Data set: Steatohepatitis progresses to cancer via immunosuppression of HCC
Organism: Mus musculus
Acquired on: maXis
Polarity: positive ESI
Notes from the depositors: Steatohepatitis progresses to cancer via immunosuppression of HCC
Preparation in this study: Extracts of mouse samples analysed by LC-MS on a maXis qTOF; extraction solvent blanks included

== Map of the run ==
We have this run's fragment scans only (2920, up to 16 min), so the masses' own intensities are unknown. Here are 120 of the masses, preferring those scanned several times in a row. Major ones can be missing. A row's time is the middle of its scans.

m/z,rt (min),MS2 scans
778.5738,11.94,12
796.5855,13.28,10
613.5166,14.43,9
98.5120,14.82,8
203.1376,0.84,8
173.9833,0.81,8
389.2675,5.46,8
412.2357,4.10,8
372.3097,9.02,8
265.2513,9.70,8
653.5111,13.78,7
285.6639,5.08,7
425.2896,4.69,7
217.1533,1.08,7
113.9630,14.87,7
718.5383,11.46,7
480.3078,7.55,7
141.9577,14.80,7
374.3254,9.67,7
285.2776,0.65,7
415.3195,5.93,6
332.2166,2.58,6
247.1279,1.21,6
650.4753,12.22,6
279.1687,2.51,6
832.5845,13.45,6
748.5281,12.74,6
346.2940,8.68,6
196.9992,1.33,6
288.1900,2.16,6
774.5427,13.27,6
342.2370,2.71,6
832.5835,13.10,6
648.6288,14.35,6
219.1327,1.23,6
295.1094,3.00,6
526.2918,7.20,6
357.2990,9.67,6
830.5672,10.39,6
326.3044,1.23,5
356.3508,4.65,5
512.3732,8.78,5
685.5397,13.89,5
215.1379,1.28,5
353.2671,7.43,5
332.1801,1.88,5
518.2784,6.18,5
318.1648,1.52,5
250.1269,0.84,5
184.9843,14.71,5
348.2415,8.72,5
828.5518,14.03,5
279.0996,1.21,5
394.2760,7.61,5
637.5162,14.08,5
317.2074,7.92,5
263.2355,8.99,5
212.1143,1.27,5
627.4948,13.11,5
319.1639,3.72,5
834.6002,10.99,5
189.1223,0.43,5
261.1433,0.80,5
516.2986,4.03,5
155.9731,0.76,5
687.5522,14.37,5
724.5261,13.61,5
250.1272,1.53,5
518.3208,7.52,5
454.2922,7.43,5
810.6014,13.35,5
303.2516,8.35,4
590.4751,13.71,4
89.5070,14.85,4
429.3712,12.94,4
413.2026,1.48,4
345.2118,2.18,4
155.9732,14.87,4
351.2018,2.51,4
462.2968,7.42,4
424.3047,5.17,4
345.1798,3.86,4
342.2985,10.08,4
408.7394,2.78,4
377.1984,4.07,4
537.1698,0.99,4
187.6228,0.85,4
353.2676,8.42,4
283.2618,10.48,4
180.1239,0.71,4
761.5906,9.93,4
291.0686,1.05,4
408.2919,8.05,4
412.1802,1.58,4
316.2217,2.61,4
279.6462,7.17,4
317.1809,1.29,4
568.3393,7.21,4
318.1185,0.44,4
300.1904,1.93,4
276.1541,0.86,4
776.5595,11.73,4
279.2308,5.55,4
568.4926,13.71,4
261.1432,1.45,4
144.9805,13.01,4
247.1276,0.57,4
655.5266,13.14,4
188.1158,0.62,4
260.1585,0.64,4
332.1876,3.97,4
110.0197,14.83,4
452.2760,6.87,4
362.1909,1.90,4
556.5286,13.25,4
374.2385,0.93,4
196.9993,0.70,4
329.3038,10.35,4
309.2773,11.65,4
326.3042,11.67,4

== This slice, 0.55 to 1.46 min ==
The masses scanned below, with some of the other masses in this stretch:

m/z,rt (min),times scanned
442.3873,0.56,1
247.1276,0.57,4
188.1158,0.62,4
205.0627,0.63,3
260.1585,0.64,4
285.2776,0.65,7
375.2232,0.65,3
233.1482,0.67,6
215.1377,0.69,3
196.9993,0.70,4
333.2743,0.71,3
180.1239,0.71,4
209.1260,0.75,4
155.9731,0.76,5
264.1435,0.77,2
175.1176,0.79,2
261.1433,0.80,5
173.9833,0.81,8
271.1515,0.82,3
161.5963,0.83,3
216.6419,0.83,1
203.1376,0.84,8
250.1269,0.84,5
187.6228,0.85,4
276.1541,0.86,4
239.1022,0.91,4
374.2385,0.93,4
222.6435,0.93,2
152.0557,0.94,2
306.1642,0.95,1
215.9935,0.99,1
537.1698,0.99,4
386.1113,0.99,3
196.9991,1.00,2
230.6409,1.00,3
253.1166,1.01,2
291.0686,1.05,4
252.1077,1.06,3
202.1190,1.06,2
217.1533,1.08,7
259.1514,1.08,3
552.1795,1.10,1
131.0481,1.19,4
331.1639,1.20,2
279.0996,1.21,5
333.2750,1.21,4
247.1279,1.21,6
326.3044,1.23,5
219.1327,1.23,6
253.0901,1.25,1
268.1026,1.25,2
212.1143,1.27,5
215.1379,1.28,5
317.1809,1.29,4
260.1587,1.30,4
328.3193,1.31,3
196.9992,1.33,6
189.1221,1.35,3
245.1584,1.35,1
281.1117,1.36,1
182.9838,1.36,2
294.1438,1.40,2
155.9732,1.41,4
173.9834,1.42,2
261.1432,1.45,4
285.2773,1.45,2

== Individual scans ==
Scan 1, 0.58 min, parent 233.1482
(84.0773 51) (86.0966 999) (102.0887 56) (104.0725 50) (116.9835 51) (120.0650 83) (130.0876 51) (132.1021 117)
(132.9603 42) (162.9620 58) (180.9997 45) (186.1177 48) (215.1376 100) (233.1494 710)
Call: Ion C10H21N2O4+, likely [M+H]+ of C10H20N2O4; structure open. Estimated probability 0.82.
Peak formulas, by exact mass: 86.0966 = C5H12N+; 120.0650 = C4H10NO3+; 132.1021 = C6H14NO2+; 215.1376 = C10H19N2O3+ loss of H2O; 233.1494 = C10H21N2O4+ (precursor)

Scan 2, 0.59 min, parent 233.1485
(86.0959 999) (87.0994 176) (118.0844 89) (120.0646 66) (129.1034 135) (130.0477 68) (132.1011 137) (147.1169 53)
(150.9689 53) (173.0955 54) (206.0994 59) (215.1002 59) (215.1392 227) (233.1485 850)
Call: Ion C10H21N2O4+, likely [M+H]+ of C10H20N2O4; structure open. Estimated probability 0.81.
Peak formulas, by exact mass: 86.0959 = C5H12N+; 118.0844 = C5H12NO2+; 120.0646 = C4H10NO3+; 130.0477 = C5H8NO3+; 132.1011 = C6H14NO2+; 215.1392 = C10H19N2O3+ loss of H2O; 233.1485 = C10H21N2O4+ (precursor)

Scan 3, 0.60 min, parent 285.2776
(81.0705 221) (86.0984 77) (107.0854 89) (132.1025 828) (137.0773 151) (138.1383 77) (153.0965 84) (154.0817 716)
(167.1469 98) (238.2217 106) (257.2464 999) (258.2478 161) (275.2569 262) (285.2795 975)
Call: Tentative composition C18H37O2+.

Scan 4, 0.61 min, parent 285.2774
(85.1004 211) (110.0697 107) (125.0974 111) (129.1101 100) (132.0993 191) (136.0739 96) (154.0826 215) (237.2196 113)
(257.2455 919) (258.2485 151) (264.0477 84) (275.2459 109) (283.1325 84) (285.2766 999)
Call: Tentatively ethyl hexadecanoate, CCCCCCCCCCCCCCCC(=O)OCC or a related isomer (C18H36O2, [M+H]+). Estimated probability 0.56.
Peak formulas, by exact mass: 85.1004 = C6H13+; 237.2196 = C16H29O+; 257.2455 = C16H33O2+ loss of C2H4; 285.2766 = C18H37O2+ (precursor)
Possible structures for C18H36O2 [M+H]+ (probability): ethyl hexadecanoate, CCCCCCCCCCCCCCCC(=O)OCC 0.26; stearic acid, CCCCCCCCCCCCCCCCCC(=O)O 0.08; something else 0.66

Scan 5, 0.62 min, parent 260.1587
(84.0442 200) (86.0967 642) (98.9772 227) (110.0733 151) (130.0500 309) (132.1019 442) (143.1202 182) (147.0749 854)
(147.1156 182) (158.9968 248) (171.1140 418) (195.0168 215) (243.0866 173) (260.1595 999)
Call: The ion is C11H22N3O4+. A better scan would help confirm this.

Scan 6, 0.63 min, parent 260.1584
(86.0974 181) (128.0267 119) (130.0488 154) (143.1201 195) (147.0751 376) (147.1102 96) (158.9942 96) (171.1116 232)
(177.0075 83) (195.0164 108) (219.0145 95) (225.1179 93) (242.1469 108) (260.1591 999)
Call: The ion is C11H22N3O4+. A better scan would help confirm this.

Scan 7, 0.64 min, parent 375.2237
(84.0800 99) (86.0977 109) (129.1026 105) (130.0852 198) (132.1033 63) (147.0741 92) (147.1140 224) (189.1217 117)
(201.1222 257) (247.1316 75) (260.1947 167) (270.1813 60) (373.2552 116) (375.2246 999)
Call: Tentative composition C21H31N2O4+. A better scan would help confirm this. Estimated probability 0.74.
Peak formulas, by exact mass: 84.0800 = C5H10N+; 129.1026 = C6H13N2O+; 130.0852 = C6H12NO2+; 189.1217 = C8H17N2O3+; 201.1222 = C9H17N2O3+; 247.1316 = C15H19O3+; 375.2246 = C21H31N2O4+ (precursor)

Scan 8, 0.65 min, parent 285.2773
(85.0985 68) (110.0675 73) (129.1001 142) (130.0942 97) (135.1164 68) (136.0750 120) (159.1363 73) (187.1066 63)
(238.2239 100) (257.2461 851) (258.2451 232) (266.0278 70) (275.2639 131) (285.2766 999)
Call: Tentative composition C18H37O2+. Estimated probability 0.86.
Peak formulas, by exact mass: 135.1164 = C10H15+; 159.1363 = C9H19O2+; 257.2461 = C16H33O2+ loss of C2H4; 285.2766 = C18H37O2+ (precursor)
Possible structures for C18H36O2 [M+H]+ (probability): ethyl hexadecanoate, CCCCCCCCCCCCCCCC(=O)OCC 0.26; stearic acid, CCCCCCCCCCCCCCCCCC(=O)O 0.08; something else 0.66

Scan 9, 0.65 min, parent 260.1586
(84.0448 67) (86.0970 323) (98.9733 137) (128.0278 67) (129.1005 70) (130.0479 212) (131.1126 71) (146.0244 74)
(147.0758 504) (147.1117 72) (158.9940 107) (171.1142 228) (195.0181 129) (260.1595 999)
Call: Ion C11H22N3O4+, likely [M+H]+ of C11H21N3O4; structure open. A better scan would help confirm this. Estimated probability 0.72.
Peak formulas, by exact mass: 84.0448 = C4H6NO+; 86.0970 = C5H12N+; 129.1005 = C6H13N2O+; 130.0479 = C5H8NO3+; 147.0758 = C5H11N2O3+; 147.1117 = C6H15N2O2+; 260.1595 = C11H22N3O4+ (precursor)
Possible structures for C11H21N3O4 [M+H]+ (probability): leucyl-glutamine, CC(C)CC(N)C(=O)NC(CCC(N)=O)C(=O)O 0.10; 5-amino-4-[[(2S)-2-aminohexanoyl]amino]-5-oxopentanoic acid, CCCCC(N)C(=O)NC(CCC(=O)O)C(N)=O 0.03; something else 0.87

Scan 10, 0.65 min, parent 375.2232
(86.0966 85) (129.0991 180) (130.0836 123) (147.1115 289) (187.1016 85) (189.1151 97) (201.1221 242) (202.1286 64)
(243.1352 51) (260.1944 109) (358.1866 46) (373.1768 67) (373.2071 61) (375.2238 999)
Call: Tentative composition C16H31N4O6+. Estimated probability 0.58.
Peak formulas, by exact mass: 86.0966 = C5H12N+; 147.1115 = C6H15N2O2+; 201.1221 = C9H17N2O3+; 260.1944 = C12H26N3O3+; 375.2238 = C16H31N4O6+ (precursor)
Possible structures for C16H30N4O6 [M+H]+ (probability): aspartylisoleucyllysine, CCC(C)C(NC(=O)C(N)CC(=O)O)C(=O)NC(CCCCN)C(=O)O 0.21; aspartylleucyllysine, CC(C)CC(NC(=O)C(N)CC(=O)O)C(=O)NC(CCCCN)C(=O)O 0.05; glutamylvalyllysine, CC(C)C(NC(=O)C(N)CCC(=O)O)C(=O)NC(CCCCN)C(=O)O 0.04; something else 0.70

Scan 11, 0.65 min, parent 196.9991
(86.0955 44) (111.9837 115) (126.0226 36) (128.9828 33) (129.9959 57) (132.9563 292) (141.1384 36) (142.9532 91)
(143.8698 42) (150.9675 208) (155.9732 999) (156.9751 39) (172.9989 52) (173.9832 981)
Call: Likely inorganic or metal-containing ion. Estimated probability 0.80.

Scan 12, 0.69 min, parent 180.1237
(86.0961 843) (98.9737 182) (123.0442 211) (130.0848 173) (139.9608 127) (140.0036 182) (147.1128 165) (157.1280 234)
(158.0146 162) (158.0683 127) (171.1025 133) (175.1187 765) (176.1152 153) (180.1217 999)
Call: By mass alone: 86.0961 C5H12N+. No formula scored well. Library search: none.

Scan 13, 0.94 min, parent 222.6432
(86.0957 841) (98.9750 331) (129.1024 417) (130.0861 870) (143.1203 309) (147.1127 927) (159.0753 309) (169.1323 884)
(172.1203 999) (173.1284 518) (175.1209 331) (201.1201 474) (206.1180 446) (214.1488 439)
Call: No formula scored well. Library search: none.

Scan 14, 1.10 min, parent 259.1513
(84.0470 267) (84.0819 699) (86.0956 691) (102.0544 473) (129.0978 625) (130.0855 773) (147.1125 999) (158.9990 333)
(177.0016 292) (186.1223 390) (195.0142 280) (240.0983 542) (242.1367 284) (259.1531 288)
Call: By mass alone: 86.0956 C5H12N+. No formula scored well. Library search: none.

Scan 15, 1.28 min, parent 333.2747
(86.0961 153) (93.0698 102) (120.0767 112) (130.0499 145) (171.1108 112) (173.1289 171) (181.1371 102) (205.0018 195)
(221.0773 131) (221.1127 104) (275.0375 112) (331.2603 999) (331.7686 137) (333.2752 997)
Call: By mass alone: 93.0698 C7H9+, 86.0961 C5H12N+. Tentative formulas, best first: C17H37N2O4+, score 0.13. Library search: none.

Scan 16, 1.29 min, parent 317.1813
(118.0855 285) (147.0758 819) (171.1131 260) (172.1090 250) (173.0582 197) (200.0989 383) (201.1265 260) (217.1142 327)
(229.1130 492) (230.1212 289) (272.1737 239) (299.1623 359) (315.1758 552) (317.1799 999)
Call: Tentative composition C13H25N4O5+. A better scan would help confirm this.

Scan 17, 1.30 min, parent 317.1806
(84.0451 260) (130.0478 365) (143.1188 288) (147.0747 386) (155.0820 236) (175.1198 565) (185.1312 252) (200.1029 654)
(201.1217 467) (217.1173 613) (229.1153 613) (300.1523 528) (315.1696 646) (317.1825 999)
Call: Ion C13H25N4O5+, likely [M+H]+ of C13H24N4O5; structure open. A better scan would help confirm this. Estimated probability 0.72.
Peak formulas, by exact mass: 84.0451 = C4H6NO+; 147.0747 = C5H11N2O3+; 155.0820 = C7H11N2O2+; 200.1029 = C8H14N3O3+; 201.1217 = C9H17N2O3+; 217.1173 = C9H17N2O4+; 229.1153 = C10H17N2O4+ loss of C3H8N2O; 300.1523 = C13H22N3O5+ loss of NH3; 317.1825 = C13H25N4O5+ (precursor)

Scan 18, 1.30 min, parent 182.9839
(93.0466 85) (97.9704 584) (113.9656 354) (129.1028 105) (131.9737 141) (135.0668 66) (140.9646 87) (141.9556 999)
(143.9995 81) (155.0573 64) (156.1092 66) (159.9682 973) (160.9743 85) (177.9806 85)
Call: Likely inorganic or metal-containing ion. Estimated probability 0.80.

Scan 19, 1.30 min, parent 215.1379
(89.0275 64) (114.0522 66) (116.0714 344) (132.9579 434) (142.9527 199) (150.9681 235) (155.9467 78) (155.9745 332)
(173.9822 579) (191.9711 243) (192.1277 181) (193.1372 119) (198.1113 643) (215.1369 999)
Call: Tentative composition C10H19N2O3+. Much of the strong signal is not assigned to this ion.

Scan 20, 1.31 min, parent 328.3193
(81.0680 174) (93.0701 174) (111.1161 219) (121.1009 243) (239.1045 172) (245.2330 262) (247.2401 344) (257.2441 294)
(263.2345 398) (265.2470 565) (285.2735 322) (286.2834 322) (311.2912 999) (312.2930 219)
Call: Tentative composition C20H42NO2+. Estimated probability 0.86.
Peak formulas, by exact mass: 81.0680 = C6H9+; 93.0701 = C7H9+; 111.1161 = C8H15+; 121.1009 = C9H13+; 247.2401 = C18H31+; 257.2441 = C16H33O2+ loss of C4H9N; 311.2912 = C20H39O2+ loss of NH3

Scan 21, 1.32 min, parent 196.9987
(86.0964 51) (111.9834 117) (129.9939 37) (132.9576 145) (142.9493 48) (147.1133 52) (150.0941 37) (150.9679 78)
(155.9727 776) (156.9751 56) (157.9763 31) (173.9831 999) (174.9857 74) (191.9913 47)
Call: Likely inorganic or metal-containing ion. Estimated probability 0.80.

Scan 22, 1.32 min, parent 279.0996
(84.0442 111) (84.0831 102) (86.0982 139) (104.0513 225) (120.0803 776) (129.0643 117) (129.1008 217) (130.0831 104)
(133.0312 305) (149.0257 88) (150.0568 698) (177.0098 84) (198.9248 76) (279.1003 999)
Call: Likely gamma-Glutamylmethionine, CSCCC(NC(=O)CCC(N)C(=O)O)C(=O)O (C10H18N2O5S, [M+H]+). A better scan would help confirm this. Estimated probability 0.73.
Peak formulas, by exact mass: 84.0442 = C4H6NO+; 104.0513 = C4H10NS+; 120.0803 = C8H10N+; 129.0643 = C5H9N2O2+; 129.1008 = C6H13N2O+; 133.0312 = C5H9O2S+ (piece *C(CCSC)C(=O)O); 149.0257 = C5H9O3S+; 150.0568 = C5H12NO2S+ (piece *NC(CCSC)C(=O)O); 177.0098 = C8H5N2OS+; 279.1003 = C10H19N2O5S+ (precursor)
Possible structures for C10H18N2O5S [M+H]+ (probability): gamma-Glutamylmethionine, CSCCC(NC(=O)CCC(N)C(=O)O)C(=O)O 0.73; something else 0.27

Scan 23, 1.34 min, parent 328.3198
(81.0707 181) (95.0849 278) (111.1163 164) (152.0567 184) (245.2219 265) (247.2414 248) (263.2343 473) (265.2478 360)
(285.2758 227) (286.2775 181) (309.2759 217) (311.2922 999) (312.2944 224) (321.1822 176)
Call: Tentative composition C20H42NO2+. Estimated probability 0.86.
Peak formulas, by exact mass: 81.0707 = C6H9+; 95.0849 = C7H11+; 111.1163 = C8H15+; 247.2414 = C18H31+; 285.2758 = C18H37O2+ loss of C2H5N; 311.2922 = C20H39O2+ loss of NH3
Possible structures for C20H41NO2 [M+H]+ (probability): NAE 18:0, CCCCCCCCCCCCCCCCCC(=O)NCCO 0.10; something else 0.90

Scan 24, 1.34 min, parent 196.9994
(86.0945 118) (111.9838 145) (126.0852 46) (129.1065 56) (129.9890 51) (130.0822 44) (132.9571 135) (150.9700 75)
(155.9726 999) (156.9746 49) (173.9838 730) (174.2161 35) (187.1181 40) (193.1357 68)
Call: Likely inorganic or metal-containing ion. Estimated probability 0.80.

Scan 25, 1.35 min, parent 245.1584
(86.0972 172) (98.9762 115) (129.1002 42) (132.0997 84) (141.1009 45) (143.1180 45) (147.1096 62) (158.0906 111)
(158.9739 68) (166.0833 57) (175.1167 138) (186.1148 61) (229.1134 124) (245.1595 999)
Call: The ion is C10H21N4O3+. A better scan would help confirm this.

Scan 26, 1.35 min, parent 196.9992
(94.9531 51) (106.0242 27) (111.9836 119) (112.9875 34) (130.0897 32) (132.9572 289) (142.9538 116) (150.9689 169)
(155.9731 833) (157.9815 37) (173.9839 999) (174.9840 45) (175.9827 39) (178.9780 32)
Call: Likely inorganic or metal-containing ion. Estimated probability 0.80.

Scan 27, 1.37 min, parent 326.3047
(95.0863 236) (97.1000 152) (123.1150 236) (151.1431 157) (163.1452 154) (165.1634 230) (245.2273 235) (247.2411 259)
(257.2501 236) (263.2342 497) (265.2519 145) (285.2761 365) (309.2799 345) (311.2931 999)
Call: The ion is C20H40NO2+. Estimated probability 0.95.
Peak formulas, by exact mass: 95.0863 = C7H11+; 97.1000 = C7H13+; 123.1150 = C9H15+; 165.1634 = C12H21+; 245.2273 = C18H29+; 247.2411 = C18H31+; 263.2342 = C18H31O+; 265.2519 = C18H33O+ loss of C2H7NO; 285.2761 = C18H37O2+ loss of C2H3N; 309.2799 = C20H37O2+ loss of NH3

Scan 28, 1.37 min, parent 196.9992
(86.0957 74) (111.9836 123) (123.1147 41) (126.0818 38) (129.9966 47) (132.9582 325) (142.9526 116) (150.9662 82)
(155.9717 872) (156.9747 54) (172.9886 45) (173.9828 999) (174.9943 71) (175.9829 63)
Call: Likely inorganic or metal-containing ion. Estimated probability 0.80.

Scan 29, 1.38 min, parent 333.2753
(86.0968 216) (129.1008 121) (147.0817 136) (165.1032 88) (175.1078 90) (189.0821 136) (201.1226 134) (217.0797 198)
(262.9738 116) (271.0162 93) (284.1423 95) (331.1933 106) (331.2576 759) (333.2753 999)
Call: By mass alone: 86.0968 C5H12N+. No formula scored well. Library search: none.

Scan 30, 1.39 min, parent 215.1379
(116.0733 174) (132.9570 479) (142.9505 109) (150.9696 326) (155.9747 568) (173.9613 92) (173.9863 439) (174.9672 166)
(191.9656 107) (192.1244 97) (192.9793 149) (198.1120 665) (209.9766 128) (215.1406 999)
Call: Precursor loses NH3 to 198.1120. No formula scored well. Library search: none.

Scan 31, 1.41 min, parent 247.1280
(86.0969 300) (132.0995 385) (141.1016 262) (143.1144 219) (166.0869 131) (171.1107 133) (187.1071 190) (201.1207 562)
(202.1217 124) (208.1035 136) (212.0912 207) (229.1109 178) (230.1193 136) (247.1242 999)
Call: Precursor loses H2O + NH3 to 212.0912, CH2O2 to 201.1207, C2H4O2 to 187.1071. By mass alone: 86.0969 C5H12N+. No formula scored well. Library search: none.

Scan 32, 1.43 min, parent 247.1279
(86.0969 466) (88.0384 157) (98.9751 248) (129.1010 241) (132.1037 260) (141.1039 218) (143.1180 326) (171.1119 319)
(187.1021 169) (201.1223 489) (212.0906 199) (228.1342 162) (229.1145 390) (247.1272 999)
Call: Ion C10H19N2O5+, likely [M+H]+ of C10H18N2O5; structure open.

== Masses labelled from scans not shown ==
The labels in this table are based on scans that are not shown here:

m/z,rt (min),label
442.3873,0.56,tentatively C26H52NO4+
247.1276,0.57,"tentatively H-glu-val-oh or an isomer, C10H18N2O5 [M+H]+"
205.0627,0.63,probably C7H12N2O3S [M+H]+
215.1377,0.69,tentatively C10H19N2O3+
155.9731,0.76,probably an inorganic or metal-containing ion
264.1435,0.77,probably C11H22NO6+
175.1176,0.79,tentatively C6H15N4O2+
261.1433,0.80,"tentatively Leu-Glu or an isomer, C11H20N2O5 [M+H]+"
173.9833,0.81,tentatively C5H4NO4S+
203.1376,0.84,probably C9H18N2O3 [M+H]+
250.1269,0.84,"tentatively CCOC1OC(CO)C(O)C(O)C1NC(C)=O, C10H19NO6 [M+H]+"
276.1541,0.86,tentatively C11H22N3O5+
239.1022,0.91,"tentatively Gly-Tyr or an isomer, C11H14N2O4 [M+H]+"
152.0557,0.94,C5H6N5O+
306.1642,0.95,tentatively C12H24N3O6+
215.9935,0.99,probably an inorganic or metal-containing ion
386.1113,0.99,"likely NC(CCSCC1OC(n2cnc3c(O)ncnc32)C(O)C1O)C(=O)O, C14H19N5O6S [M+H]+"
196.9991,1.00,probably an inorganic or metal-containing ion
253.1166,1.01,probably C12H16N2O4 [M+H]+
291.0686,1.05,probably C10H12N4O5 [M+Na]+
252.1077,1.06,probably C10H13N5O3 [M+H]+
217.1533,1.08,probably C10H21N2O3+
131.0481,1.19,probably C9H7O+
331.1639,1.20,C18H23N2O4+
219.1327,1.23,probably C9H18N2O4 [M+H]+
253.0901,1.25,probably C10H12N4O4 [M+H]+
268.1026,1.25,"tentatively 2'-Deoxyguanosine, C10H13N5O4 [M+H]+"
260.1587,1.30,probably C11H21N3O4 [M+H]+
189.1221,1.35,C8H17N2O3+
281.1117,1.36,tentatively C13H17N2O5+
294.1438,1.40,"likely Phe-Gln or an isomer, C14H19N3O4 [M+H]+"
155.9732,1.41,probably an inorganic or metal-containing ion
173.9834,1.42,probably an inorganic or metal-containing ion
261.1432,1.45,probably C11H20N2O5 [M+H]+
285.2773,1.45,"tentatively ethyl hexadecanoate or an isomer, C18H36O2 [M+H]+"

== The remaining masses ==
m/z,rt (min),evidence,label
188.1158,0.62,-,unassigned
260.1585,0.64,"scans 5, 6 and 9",probably C11H21N3O4 [M+H]+
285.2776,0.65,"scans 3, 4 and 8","tentatively ethyl hexadecanoate or an isomer, C18H36O2 [M+H]+"
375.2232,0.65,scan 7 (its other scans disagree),tentatively C21H31N2O4+
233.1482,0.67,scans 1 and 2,probably C10H20N2O4 [M+H]+
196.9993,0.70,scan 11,probably an inorganic or metal-containing ion
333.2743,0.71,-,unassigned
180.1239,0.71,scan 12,unassigned
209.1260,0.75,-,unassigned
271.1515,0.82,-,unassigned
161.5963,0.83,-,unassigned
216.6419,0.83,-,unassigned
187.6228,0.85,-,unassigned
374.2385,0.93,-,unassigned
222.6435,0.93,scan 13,unassigned
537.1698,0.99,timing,probably [2M+H]+ of the molecule that gives 291.0686 (C10H12N4O5)
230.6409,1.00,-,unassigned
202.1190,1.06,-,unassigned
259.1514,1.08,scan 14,unassigned
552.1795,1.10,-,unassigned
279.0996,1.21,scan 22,"likely gamma-Glutamylmethionine, C10H18N2O5S [M+H]+"
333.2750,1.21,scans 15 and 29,unassigned
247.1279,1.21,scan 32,probably C10H18N2O5 [M+H]+
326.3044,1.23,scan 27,C20H40NO2+
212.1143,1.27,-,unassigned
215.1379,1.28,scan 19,tentatively C10H19N2O3+ (the spectrum may be mixed)
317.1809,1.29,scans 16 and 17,probably C13H24N4O5 [M+H]+
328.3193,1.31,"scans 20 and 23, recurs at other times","tentatively C20H42NO2+ (perhaps background, or a peak's tail)"
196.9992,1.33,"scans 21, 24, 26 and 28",probably an inorganic or metal-containing ion
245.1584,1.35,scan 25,probably C10H21N4O3+
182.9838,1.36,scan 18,probably an inorganic or metal-containing ion

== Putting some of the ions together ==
- At 1.05 min, 2 masses probably come from one molecule, C10H12N4O5: 291.0686 [M+Na]+ and 537.1698 [2M+H]+.